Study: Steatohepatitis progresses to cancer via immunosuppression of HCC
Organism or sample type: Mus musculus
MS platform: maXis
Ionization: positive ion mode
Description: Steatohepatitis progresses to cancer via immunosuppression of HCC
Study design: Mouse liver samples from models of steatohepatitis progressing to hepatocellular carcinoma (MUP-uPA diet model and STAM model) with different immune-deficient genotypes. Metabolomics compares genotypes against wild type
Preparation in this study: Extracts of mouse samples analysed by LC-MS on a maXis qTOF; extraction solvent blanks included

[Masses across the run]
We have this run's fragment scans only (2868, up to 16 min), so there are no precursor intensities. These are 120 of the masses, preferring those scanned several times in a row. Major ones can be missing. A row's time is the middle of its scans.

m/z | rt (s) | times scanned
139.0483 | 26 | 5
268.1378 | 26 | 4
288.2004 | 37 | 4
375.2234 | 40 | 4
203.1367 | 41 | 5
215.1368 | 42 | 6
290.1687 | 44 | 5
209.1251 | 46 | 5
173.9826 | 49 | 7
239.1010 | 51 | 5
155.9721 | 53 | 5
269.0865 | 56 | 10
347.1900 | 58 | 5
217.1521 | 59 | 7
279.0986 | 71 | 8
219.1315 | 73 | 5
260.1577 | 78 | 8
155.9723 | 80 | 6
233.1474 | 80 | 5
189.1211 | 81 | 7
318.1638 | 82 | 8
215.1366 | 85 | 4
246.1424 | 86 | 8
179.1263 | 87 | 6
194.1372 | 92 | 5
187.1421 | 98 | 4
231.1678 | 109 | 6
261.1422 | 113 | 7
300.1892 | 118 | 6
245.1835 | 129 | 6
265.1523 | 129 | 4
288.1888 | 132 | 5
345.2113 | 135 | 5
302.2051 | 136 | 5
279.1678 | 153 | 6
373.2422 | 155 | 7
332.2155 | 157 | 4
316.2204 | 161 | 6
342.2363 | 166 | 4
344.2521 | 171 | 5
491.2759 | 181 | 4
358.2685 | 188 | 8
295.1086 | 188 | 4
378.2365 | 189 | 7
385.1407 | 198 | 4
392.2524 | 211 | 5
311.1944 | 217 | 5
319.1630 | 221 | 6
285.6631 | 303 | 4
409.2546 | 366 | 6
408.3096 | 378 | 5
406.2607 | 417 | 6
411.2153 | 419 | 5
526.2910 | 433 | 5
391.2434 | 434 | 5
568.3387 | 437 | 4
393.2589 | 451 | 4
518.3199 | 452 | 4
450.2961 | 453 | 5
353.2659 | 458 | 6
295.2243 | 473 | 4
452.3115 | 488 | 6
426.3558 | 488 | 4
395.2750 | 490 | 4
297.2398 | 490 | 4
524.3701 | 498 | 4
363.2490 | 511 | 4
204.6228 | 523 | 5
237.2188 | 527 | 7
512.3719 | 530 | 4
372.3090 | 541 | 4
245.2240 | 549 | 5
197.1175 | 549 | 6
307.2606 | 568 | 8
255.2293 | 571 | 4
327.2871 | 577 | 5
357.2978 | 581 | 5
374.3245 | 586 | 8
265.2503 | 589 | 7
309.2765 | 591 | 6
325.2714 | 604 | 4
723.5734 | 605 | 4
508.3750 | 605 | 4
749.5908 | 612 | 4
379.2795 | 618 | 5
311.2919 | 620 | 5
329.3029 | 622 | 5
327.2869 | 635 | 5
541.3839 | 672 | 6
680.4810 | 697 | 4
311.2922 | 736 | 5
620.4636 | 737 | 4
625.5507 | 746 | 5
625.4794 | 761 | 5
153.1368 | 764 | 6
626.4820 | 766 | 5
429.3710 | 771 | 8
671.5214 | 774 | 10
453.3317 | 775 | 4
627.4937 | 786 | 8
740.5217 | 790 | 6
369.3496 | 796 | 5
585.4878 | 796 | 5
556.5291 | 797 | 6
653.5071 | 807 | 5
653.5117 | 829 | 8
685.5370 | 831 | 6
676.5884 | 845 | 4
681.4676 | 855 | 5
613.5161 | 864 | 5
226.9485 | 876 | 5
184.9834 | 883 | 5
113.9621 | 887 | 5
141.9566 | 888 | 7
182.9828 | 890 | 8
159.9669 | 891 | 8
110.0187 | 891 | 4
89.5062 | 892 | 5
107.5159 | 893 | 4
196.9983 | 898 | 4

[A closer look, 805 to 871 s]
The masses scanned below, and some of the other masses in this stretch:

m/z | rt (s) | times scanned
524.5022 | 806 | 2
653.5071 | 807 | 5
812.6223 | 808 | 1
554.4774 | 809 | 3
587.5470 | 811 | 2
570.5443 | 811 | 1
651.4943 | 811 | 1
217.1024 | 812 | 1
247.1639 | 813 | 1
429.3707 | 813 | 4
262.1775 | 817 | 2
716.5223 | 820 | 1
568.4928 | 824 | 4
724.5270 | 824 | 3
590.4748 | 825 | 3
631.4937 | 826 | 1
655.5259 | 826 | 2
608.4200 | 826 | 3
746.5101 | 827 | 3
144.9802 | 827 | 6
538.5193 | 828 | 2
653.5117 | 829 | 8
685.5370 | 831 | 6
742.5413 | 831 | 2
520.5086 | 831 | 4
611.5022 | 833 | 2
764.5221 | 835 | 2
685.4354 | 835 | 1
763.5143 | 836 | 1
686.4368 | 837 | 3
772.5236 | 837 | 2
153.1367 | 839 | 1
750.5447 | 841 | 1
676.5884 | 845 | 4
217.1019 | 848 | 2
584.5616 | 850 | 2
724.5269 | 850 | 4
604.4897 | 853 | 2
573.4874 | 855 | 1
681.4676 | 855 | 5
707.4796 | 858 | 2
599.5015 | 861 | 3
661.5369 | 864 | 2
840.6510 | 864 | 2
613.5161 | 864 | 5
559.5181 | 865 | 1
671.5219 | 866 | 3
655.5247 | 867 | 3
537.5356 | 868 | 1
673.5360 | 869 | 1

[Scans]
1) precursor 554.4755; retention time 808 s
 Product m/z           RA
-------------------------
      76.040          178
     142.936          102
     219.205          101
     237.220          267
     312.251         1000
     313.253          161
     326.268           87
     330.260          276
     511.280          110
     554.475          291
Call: Ion C33H64NO5+, likely [M+H]+ of C33H63NO5; structure open.
Candidates for C33H63NO5 [M+H]+, with the chance of each:
- 17% Topostin B-553, CCCCCCCCCCCCCC(CC(=O)NCC(=O)O)OC(=O)CCCCCCCCCCCC(C)C
- 14% CC(C)CCCCCCCCCCCC(=O)OC(CCCCCCCCCCC(C)C)CC(=O)NCC(=O)O
- 69% not listed
Peak assignments:
- 554.475: precursor
- 330.260: C18H36NO4+
- 326.268: C19H36NO3+
- 312.251: C18H34NO3+
- 237.220: C16H29O+
- 76.040: C2H6NO2+

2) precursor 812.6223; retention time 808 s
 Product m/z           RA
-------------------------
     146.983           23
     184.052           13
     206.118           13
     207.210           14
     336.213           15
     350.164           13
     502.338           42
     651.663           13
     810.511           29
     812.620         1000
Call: Probably HexCer 38:0;O4, C44H87NO10, as [M+Na]+. This ion alone may not settle the call.
Peak assignments:
- 812.620: precursor
- 207.210: C15H27+

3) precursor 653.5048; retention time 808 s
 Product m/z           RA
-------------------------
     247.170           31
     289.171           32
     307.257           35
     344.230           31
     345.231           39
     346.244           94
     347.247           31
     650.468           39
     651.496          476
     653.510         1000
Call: Best ion formula, uncertain: C40H70NaO5+. This ion alone may not settle the call.

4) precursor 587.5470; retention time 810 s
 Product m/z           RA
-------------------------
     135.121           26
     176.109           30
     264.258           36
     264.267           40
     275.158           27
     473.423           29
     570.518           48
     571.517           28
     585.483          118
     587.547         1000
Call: Best ion formula, uncertain: C36H72N2NaO2+. This ion alone may not settle the call.

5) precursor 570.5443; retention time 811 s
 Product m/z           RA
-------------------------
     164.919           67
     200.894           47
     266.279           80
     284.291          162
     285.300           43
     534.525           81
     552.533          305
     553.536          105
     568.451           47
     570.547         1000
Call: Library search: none. Formula candidates: C35H72NO4+ 0.94. If right, neutral C35H71NO4, [M+H]+. Under C35H72NO4+: assigned product ions: 552.533 C35H70NO3+, 284.291 C18H38NO+. Precursor loses H2O to 552.533, 2 H2O to 534.525.

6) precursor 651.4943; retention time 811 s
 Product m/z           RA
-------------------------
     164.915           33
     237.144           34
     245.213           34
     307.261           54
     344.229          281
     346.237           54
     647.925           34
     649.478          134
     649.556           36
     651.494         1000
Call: Best ion formula, uncertain: C42H67O5+. This ion alone may not settle the call.

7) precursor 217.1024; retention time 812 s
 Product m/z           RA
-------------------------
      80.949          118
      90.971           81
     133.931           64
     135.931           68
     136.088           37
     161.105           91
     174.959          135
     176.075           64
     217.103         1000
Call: Reads as inorganic or metal-containing ion. This scan alone may not settle the call.

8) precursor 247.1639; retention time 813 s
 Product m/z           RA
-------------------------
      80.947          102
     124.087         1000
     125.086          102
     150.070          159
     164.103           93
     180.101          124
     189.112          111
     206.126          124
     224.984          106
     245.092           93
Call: Best ion formula, uncertain: C12H19N6+. This scan alone may not settle the call.
Peak assignments:
- 189.112: C10H13N4+ loss of C2H6N2
- 124.087: C6H10N3+

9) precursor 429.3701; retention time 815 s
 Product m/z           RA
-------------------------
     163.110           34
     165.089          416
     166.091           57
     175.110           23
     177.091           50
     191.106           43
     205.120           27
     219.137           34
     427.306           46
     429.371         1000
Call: Best ion formula, uncertain: C29H49O2+.
Peak assignments:
- 429.371: precursor
- 219.137: C14H19O2+
- 205.120: C13H17O2+
- 191.106: C12H15O2+
- 177.091: C11H13O2+
- 175.110: C12H15O+
- 165.089: C10H13O2+
- 163.110: C11H15O+

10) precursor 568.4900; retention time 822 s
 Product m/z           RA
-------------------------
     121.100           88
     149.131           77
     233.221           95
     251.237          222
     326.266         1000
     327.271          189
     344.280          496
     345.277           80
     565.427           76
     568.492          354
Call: Tentatively CC(C)CCCCCCCCCCCC(=O)OC(CCCCCCCCCCCC(C)C)CC(=O)NCC(=O)O or a related isomer (C34H65NO5, [M+H]+).
Peak assignments:
- 568.492: precursor
- 326.266: C19H36NO3+
- 251.237: C17H31O+
- 149.131: C11H17+
- 121.100: C9H13+

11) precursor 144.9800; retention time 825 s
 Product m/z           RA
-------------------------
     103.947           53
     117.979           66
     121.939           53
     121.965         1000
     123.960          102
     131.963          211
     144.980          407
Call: Reads as inorganic or metal-containing ion.

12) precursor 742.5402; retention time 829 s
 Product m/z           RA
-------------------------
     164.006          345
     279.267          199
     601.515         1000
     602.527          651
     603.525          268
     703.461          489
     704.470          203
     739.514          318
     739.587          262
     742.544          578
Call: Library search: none. Formula: undetermined. Precursor loses C2H8NO4P to 601.515.

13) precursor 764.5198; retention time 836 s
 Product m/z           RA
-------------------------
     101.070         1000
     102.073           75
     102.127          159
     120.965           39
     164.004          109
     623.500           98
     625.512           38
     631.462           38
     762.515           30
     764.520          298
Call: Best ion formula, uncertain: C43H75NO8P+. This scan alone may not settle the call. Much of the strong signal is not assigned to this ion.

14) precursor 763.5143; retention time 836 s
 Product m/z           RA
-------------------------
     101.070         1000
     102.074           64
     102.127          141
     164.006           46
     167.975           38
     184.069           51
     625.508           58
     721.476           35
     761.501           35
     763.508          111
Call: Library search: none. Formula: undetermined. Fragments with one fitting formula: 102.127 C6H16N+, 101.070 C4H9N2O+.

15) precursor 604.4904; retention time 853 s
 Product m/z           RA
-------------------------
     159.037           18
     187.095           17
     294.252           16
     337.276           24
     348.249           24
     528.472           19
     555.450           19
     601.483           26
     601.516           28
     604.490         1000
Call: Best ion formula, uncertain: C37H66NO5+.

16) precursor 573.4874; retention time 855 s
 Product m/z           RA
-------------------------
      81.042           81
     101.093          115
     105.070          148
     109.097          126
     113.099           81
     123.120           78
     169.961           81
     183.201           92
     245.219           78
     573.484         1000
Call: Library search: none. Formula: undetermined. Fragments with one fitting formula: 105.070 C8H9+.

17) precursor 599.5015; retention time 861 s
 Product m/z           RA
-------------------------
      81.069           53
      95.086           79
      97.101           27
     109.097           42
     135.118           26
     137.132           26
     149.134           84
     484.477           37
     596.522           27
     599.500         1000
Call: Best ion formula, uncertain: C39H67O4+. This scan alone may not settle the call.

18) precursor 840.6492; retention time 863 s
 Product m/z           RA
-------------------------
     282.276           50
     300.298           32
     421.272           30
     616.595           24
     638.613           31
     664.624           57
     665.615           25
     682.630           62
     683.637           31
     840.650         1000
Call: Tentatively the lipid HexCer 42:3;O4 (C48H89NO10, [M+H]+). This scan alone may not settle the call.
Peak assignments:
- 840.650: precursor
- 682.630: C42H84NO5+
- 665.615: C46H81O2+
- 638.613: C44H80NO+
- 616.595: C41H78NO2+
- 282.276: C18H36NO+

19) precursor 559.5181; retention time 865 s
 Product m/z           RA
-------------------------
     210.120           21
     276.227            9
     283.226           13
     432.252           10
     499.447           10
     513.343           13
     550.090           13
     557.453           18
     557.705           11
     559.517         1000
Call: Composition C34H68N2NaO2+; not identified further. This ion alone may not settle the call.

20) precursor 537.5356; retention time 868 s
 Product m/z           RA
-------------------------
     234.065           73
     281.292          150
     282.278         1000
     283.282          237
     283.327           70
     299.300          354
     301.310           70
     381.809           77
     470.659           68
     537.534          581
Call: Tentatively N-[2-(hexadecanoylamino)ethyl]hexadecanamide, CCCCCCCCCCCCCCCC(=O)NCCNC(=O)CCCCCCCCCCCCCCC or a related isomer (C34H68N2O2, [M+H]+).
Peak assignments:
- 537.534: precursor
- 299.300: C18H39N2O+
- 282.278: C18H36NO+
- 281.292: C18H37N2+

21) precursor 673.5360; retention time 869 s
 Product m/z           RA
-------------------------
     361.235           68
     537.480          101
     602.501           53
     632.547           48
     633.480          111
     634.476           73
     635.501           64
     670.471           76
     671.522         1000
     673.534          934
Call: Best ion formula, uncertain: C40H74NaO6+. This ion alone may not settle the call.

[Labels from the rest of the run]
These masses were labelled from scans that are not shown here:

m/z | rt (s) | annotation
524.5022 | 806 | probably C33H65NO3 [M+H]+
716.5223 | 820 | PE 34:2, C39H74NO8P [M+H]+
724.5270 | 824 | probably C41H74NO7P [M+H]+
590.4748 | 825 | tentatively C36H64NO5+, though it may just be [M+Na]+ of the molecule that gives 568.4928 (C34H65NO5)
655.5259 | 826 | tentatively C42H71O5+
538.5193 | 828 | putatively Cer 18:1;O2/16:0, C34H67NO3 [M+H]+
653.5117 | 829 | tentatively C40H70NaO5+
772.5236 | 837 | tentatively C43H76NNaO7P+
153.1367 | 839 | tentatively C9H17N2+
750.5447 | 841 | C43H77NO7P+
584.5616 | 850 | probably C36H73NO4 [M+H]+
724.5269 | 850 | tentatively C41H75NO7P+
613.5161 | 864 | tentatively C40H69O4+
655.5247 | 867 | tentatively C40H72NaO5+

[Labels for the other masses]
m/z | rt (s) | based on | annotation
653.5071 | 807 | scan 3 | tentatively C40H70NaO5+
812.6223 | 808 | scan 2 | likely HexCer 38:0;O4, C44H87NO10 [M+Na]+
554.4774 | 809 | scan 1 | probably C33H63NO5 [M+H]+
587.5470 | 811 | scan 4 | tentatively C36H72N2NaO2+
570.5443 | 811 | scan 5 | unlabelled
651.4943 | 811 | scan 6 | tentatively C42H67O5+
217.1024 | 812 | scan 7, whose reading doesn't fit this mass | unlabelled
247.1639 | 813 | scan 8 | tentatively C12H19N6+
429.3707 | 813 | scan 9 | tentatively C29H49O2+
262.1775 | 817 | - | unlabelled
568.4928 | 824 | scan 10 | tentatively CC(C)CCCCCCCCCCCC(=O)OC(CCCCCCCCCCCC(C)C)CC(=O)NCC(=O)O or an isomer, C34H65NO5 [M+H]+
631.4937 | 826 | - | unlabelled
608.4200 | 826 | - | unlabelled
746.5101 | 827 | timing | probably [M+Na]+ of the molecule that gives 724.5270 (C41H74NO7P)
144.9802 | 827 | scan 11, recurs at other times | probably an inorganic or metal-containing ion (perhaps background, or a peak's tail)
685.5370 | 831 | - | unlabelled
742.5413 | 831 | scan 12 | unlabelled
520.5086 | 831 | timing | probably [M+H-H2O]+ of the molecule that gives 538.5193 (putatively Cer 18:1;O2/16:0)
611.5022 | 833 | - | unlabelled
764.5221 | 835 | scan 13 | tentatively C43H75NO8P+ (the spectrum may be mixed)
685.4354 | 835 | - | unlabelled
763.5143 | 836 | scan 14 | unlabelled
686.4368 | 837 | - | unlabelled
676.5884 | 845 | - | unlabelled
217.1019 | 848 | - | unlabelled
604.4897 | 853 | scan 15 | tentatively C37H66NO5+
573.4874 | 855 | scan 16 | unlabelled
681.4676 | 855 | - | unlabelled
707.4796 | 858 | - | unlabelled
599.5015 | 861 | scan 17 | tentatively C39H67O4+
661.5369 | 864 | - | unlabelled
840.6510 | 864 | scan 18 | tentatively HexCer 42:3;O4, C48H89NO10 [M+H]+
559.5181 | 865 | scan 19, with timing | probably [M+Na]+ of the molecule that gives 537.5356 (tentatively N-[2-(hexadecanoylamino)ethyl]hexadecanamide or an isomer), usually a lab contaminant
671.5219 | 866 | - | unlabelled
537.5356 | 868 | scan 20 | tentatively N-[2-(hexadecanoylamino)ethyl]hexadecanamide or an isomer, C34H68N2O2 [M+H]+, usually a lab contaminant
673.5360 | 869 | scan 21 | tentatively C40H74NaO6+

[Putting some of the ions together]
- At 824 s, 2 masses probably come from one molecule, C41H74NO7P: 724.5270 [M+H]+ and 746.5101 [M+Na]+.
- At 828 s, 2 masses probably come from one molecule, putatively Cer 18:1;O2/16:0 (C34H67NO3): 538.5193 [M+H]+ and 520.5086 [M+H-H2O]+.
- At 868 s, 2 masses probably come from one molecule, tentatively N-[2-(hexadecanoylamino)ethyl]hexadecanamide or an isomer (C34H68N2O2), usually a lab contaminant: 537.5356 [M+H]+ and 559.5181 [M+Na]+.